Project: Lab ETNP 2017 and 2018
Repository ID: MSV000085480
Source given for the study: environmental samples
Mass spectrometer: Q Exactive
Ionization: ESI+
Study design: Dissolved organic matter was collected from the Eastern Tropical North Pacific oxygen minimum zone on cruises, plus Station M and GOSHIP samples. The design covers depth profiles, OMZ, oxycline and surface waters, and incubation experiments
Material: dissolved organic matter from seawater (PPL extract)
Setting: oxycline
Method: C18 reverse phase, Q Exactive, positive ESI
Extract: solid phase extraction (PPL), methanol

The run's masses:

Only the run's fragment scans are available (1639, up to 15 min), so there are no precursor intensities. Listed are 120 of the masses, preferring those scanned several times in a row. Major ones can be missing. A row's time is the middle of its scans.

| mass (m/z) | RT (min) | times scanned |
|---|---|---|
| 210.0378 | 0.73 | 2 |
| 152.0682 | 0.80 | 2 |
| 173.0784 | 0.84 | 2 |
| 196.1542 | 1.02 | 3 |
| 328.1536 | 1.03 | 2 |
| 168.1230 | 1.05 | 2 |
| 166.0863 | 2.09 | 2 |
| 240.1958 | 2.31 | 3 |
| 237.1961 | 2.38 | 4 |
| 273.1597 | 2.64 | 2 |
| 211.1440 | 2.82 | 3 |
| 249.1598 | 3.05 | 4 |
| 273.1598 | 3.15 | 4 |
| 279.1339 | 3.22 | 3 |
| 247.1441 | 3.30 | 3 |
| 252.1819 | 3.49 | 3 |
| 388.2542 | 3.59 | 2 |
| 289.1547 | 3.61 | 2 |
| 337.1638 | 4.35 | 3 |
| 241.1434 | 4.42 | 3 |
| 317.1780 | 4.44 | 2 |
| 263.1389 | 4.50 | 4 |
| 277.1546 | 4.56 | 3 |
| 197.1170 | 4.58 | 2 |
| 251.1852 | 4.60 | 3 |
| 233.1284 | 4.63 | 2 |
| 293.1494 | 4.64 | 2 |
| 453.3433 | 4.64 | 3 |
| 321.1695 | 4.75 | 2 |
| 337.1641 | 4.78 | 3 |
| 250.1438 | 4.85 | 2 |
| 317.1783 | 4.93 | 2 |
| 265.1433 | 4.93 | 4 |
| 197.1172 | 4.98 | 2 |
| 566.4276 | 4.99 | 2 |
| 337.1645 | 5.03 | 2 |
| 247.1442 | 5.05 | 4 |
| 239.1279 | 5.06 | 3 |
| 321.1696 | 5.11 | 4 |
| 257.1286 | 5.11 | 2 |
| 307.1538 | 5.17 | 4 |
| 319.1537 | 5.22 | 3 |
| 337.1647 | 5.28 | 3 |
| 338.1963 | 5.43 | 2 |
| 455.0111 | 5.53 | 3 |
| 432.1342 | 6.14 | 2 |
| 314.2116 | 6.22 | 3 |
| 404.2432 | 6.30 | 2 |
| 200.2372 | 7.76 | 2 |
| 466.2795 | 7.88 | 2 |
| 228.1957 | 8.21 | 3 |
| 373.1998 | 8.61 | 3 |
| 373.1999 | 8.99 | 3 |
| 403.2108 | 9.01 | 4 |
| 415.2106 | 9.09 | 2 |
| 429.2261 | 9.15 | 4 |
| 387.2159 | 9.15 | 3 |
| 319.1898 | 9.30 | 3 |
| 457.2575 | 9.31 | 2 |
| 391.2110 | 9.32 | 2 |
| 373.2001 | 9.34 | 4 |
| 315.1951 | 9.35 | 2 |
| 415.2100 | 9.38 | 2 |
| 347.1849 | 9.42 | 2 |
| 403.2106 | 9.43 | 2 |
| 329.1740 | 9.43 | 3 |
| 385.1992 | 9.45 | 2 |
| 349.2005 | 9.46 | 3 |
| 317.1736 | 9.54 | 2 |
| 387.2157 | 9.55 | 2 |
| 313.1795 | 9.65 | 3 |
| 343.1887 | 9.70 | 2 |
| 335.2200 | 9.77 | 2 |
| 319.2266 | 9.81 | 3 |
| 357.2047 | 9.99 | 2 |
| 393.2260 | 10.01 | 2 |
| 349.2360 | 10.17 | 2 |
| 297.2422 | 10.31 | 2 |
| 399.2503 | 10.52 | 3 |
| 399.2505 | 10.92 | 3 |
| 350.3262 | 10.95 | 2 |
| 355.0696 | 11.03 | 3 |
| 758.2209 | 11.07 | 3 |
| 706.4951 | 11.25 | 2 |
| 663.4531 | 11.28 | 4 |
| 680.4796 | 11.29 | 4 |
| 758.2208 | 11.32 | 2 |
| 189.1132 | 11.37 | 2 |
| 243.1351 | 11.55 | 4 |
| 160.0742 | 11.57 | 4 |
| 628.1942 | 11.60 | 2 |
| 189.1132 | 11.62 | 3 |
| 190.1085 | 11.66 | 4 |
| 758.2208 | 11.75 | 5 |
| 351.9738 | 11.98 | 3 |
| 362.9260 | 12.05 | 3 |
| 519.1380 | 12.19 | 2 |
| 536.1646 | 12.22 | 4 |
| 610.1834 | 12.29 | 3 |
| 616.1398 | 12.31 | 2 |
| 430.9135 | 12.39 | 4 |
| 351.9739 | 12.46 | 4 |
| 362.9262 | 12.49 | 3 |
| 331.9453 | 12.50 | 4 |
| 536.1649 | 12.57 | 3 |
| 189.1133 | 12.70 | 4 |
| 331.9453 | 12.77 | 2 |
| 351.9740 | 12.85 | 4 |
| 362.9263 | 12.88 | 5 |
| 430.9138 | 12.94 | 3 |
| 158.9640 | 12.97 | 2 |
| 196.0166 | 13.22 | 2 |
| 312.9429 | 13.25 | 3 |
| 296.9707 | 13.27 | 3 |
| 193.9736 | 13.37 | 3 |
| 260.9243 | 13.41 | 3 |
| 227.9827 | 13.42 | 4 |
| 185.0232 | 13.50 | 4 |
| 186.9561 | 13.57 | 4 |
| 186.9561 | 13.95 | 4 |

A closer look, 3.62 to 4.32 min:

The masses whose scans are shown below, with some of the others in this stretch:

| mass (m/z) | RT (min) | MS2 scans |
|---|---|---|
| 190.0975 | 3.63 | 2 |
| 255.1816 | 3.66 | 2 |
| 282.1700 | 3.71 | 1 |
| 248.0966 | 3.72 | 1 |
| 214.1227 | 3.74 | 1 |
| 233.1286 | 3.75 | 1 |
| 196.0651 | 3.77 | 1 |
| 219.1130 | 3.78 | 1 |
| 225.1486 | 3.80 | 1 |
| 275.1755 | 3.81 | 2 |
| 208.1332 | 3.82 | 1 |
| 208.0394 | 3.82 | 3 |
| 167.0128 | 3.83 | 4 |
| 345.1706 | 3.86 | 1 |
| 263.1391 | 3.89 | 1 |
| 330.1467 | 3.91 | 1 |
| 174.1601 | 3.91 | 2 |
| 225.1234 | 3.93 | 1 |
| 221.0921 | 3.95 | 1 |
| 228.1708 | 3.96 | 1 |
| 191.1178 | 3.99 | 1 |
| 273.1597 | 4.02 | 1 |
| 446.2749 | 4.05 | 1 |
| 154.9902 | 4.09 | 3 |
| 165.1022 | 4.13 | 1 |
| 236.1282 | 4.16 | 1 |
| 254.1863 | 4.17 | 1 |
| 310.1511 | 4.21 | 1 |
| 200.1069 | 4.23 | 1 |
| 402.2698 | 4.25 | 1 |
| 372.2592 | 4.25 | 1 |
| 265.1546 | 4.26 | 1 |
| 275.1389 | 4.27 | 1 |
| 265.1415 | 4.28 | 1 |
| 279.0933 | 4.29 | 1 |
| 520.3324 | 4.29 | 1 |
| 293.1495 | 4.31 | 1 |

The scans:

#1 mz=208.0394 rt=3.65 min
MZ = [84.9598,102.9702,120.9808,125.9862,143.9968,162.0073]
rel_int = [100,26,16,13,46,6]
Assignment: Probably not a sample metabolite as such: calcium adduct ion, CaC7H10N3O2+. Confidence 0.80.

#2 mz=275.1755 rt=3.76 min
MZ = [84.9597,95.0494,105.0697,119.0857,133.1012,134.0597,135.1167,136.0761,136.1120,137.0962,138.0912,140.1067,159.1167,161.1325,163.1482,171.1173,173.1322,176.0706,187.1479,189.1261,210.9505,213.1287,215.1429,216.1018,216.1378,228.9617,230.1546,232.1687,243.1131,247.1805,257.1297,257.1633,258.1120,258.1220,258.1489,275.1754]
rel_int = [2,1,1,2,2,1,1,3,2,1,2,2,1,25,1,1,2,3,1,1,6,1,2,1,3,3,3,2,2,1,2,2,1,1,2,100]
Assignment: Ion formula probably C16H23N2O2+. Confidence 0.65.
Annotated peaks: 275.1754: C16H23N2O2+ (precursor); 258.1489: C16H20NO2+ (NH3 lost); 232.1687: C15H22NO+ (HNCO lost); 230.1546: C15H20NO+ (CH3NO lost); 216.1378: C14H18NO+ (C2H5NO lost); 215.1429: C15H19O+ (CH4N2O lost); 176.0706: C10H10NO2+ (C6H13N lost); 173.1322: C13H17+; 163.1482: C12H19+; 161.1325: C12H17+; 159.1167: C12H15+; 140.1067: C8H14NO+; 138.0912: C8H12NO+; 137.0962: C9H13O+; 136.1120: C9H14N+; 136.0761: C8H10NO+; 133.1012: C10H13+; 119.0857: C9H11+

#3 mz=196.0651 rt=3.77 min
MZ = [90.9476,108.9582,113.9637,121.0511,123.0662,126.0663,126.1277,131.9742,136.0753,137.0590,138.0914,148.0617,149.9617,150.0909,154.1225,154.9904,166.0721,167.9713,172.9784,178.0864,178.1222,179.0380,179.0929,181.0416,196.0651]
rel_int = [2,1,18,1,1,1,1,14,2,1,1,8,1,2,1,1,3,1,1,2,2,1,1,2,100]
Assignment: Likely formula C7H9N5S ([M+H]+, ion C7H10N5S+).

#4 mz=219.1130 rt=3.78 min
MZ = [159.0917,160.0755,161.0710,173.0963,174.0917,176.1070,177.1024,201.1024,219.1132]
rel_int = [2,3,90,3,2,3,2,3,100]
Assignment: Likely formula C12H14N2O2 ([M+H]+, ion C12H15N2O2+). Confidence 0.84.
Annotated peaks: 219.1132: C12H15N2O2+ (precursor); 161.0710: C9H9N2O+ (C3H6O lost)

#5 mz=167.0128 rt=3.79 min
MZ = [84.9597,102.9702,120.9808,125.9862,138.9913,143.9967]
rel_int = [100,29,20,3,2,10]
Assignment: Reads as inorganic or metal-containing ion. Confidence 0.80.

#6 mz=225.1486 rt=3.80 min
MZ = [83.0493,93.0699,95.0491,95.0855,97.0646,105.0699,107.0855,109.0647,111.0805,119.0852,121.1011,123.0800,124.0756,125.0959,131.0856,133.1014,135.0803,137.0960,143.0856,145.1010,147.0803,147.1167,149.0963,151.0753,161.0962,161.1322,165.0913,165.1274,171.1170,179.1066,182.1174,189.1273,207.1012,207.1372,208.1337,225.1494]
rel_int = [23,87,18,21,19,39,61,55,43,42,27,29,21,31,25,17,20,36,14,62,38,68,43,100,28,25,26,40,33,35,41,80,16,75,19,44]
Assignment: Likely formula C13H20O3 ([M+H]+, ion C13H21O3+). Confidence 0.91.
Annotated peaks: 225.1494: C13H21O3+ (precursor); 207.1372: C13H19O2+ (H2O lost); 189.1273: C13H17O+ (2 H2O lost); 179.1066: C11H15O2+ (C2H6O lost); 171.1170: C13H15+ (3 H2O lost); 165.1274: C11H17O+ (C2H4O2 lost); 165.0913: C10H13O2+ (C3H8O lost); 161.1322: C12H17+ (CH2O2 + H2O lost); 161.0962: C11H13O+; 151.0753: C9H11O2+ (C4H10O lost); 149.0963: C10H13O+ (C3H8O2 lost); 147.1167: C11H15+ (C2H6O3 lost); 147.0803: C10H11O+; 145.1010: C11H13+; 143.0856: C11H11+; 137.0960: C9H13O+ (C4H8O2 lost); 135.0803: C9H11O+ (C4H10O2 lost); 133.1014: C10H13+ (C3H8O3 lost); 131.0856: C10H11+; 125.0959: C8H13O+; 123.0800: C8H11O+; 121.1011: C9H13+; 119.0852: C9H11+; 111.0805: C7H11O+; 109.0647: C7H9O+; 107.0855: C8H11+; 105.0699: C8H9+; 97.0646: C6H9O+; 95.0855: C7H11+; 95.0491: C6H7O+; 93.0699: C7H9+; 83.0493: C5H7O+

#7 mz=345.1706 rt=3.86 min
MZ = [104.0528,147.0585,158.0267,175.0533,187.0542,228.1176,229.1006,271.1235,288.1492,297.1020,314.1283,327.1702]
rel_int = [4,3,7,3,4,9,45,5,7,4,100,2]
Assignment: Tentative formulas, best first: C21H21N4O+ 0.52. Top candidate: [M+H]+ of C21H20N4O. If C21H21N4O+: fragments: 314.1283 C20H16N3O+, 288.1492 C19H18N3+, 271.1235 C19H15N2+, 229.1006 C18H13+. Mass differences fit CH5N to 314.1283.

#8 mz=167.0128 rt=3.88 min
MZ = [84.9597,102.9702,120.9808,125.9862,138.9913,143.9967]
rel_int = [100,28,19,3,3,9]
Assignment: Reads as inorganic or metal-containing ion. Confidence 0.80.

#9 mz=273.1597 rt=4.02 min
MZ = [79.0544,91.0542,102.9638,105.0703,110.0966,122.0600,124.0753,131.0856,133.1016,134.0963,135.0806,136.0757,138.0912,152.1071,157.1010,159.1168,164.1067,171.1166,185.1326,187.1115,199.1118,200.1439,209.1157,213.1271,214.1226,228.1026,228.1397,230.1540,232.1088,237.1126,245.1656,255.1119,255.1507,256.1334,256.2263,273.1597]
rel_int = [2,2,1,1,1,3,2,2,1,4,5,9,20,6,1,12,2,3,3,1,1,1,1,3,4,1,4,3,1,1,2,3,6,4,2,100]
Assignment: Likely formula C16H20N2O2 ([M+H]+, ion C16H21N2O2+). Confidence 0.73.
Annotated peaks: 273.1597: C16H21N2O2+ (precursor); 256.1334: C16H18NO2+ (NH3 lost); 245.1656: C15H21N2O+ (CO lost); 230.1540: C15H20NO+ (HNCO lost); 228.1026: C14H14NO2+ (C2H7N lost); 214.1226: C14H16NO+ (C2H5NO lost); 213.1271: C15H17O+ (CH4N2O lost); 200.1439: C14H18N+ (C2H3NO2 lost); 199.1118: C14H15O+ (C2H6N2O lost); 187.1115: C13H15O+ (C3H6N2O lost); 185.1326: C14H17+ (C2H4N2O2 lost); 171.1166: C13H15+; 164.1067: C10H14NO+; 159.1168: C12H15+; 157.1010: C12H13+; 152.1071: C9H14NO+; 138.0912: C8H12NO+; 136.0757: C8H10NO+; 135.0806: C9H11O+; 134.0963: C9H12N+; 133.1016: C10H13+; 131.0856: C10H11+; 124.0753: C7H10NO+; 122.0600: C7H8NO+; 110.0966: C7H12N+; 105.0703: C8H9+; 91.0542: C7H7+; 79.0544: C6H7+

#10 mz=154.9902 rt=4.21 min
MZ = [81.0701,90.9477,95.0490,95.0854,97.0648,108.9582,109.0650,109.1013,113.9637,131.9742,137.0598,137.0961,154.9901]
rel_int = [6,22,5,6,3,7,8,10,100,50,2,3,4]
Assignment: Probably not a sample metabolite as such: iron adduct ion, FeC4H7N2O+. Confidence 0.92.

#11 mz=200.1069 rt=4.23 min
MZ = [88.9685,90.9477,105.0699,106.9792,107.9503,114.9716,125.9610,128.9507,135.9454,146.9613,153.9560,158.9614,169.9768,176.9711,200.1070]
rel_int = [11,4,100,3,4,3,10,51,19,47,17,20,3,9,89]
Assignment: Ion formula probably C13H14NO+.

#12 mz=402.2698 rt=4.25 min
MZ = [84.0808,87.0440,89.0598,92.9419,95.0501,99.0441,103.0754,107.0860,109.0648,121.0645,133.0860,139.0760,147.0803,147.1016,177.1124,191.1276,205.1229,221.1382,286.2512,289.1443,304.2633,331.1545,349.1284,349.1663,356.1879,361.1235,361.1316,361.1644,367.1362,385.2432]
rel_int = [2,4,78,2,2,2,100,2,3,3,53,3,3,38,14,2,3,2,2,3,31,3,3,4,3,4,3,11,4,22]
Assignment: Likely COCCOCCOCCOCCOCCOCCOCCOCCO (C17H36O9, [M+NH4]+). Confidence 0.75. Class: Organooxygen compounds.
Structure candidates for C17H36O9 [M+NH4]+, most likely first: COCCOCCOCCOCCOCCOCCOCCOCCO, p=0.75; not listed, p=0.25
Annotated peaks: 385.2432: C17H37O9+ (NH3 lost); 177.1124: C8H17O4+; 147.1016: C7H15O3+ from *CCOCCOCCOC; 133.0860: C6H13O3+; 103.0754: C5H11O2+ from *CCOCCOC; 89.0598: C4H9O2+; 87.0440: C4H7O2+

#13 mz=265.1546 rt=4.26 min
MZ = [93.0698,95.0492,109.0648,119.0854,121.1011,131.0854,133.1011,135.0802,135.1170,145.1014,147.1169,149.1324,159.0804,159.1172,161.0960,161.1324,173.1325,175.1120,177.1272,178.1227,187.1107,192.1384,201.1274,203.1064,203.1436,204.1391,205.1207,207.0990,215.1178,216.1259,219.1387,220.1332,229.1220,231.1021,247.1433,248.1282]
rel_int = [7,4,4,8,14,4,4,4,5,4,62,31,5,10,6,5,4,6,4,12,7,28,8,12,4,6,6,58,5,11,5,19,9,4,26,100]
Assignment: Composition C14H21N2O3+; not identified further. Confidence 0.99.
Annotated peaks: 248.1282: C14H18NO3+ (NH3 lost); 247.1433: C14H19N2O2+ (H2O lost); 220.1332: C13H18NO2+ (CH3NO lost); 216.1259: C13H16N2O+•; 215.1178: C13H15N2O+; 204.1391: C13H18NO+ (CH3NO2 lost); 203.1064: C13H15O2+ (CH6N2O lost); 192.1384: C12H18NO+ (C2H3NO2 lost); 178.1227: C11H16NO+ (C3H5NO2 lost); 177.1272: C12H17O+ (C2H4N2O2 lost); 175.1120: C12H15O+ (C2H6N2O2 lost); 161.1324: C12H17+; 161.0960: C11H13O+; 159.1172: C12H15+; 159.0804: C11H11O+; 149.1324: C11H17+; 147.1169: C11H15+; 135.1170: C10H15+; 135.0802: C9H11O+; 133.1011: C10H13+; 131.0854: C10H11+; 121.1011: C9H13+; 119.0854: C9H11+; 109.0648: C7H9O+; 95.0492: C6H7O+; 93.0698: C7H9+

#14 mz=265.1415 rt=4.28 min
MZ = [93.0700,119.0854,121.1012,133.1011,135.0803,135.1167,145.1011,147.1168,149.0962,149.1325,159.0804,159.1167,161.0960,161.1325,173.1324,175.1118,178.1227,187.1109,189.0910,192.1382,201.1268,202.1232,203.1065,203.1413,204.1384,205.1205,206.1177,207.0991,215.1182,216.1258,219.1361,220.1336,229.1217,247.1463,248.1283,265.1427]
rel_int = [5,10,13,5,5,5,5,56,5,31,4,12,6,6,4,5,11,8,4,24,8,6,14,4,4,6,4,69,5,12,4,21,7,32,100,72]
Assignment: Fragments with one fitting formula: 161.1325 C12H17+, 159.1167 C12H15+, 149.1325 C11H17+, 147.1168 C11H15+, 135.1167 C10H15+, 135.0803 C9H11O+, 121.1012 C9H13+, 119.0854 C9H11+, 93.0700 C7H9+.

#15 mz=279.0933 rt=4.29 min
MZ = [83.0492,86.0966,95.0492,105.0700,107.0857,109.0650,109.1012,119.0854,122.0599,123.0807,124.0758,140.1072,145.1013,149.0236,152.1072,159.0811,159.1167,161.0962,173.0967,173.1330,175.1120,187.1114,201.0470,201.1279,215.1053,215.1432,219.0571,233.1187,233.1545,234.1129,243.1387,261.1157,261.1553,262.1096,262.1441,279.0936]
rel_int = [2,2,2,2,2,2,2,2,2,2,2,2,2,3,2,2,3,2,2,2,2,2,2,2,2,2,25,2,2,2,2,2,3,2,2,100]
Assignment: Ion formula probably C18H16OP+. This scan alone may not settle the call.

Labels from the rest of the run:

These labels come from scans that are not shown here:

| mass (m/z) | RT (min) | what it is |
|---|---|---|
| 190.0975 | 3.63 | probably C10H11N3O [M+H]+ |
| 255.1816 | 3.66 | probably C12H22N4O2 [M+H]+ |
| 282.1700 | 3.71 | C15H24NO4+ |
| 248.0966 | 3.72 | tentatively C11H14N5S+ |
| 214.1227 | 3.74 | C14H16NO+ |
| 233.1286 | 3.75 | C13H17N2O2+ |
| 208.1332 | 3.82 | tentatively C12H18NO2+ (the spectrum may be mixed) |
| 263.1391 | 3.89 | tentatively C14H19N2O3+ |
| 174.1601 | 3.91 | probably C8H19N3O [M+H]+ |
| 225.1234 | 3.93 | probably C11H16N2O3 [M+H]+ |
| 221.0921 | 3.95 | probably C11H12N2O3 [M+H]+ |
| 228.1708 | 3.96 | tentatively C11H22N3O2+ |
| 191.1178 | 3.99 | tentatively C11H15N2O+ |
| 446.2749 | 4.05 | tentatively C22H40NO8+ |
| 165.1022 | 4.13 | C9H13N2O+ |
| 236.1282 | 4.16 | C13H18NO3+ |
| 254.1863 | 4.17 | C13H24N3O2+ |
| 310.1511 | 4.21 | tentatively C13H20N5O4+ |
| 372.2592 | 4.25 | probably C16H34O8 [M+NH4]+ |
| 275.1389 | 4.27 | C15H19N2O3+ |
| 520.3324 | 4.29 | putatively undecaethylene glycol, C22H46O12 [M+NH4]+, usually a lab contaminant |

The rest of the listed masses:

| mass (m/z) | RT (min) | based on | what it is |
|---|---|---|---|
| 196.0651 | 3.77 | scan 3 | probably C7H9N5S [M+H]+ |
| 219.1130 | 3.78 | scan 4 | probably C12H14N2O2 [M+H]+ |
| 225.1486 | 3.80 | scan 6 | probably C13H20O3 [M+H]+ |
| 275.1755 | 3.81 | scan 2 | tentatively C16H23N2O2+ |
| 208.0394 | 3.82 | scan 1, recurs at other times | probably a calcium adduct ion (perhaps background, or a peak's tail) |
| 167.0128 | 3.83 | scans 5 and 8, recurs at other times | probably an inorganic or metal-containing ion (perhaps background, or a peak's tail) |
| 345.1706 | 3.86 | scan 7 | unlabelled |
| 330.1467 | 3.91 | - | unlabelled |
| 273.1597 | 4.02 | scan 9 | probably C16H20N2O2 [M+H]+ |
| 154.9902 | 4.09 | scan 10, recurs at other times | probably an iron adduct ion (perhaps background, or a peak's tail) |
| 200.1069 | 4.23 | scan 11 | tentatively C13H14NO+ |
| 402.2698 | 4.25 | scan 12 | likely COCCOCCOCCOCCOCCOCCOCCOCCO, C17H36O9 [M+NH4]+, usually a lab contaminant |
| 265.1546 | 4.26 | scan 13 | C14H21N2O3+ |
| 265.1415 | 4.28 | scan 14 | unlabelled |
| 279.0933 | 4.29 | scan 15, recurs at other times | tentatively C18H16OP+ (perhaps background, or a peak's tail) |
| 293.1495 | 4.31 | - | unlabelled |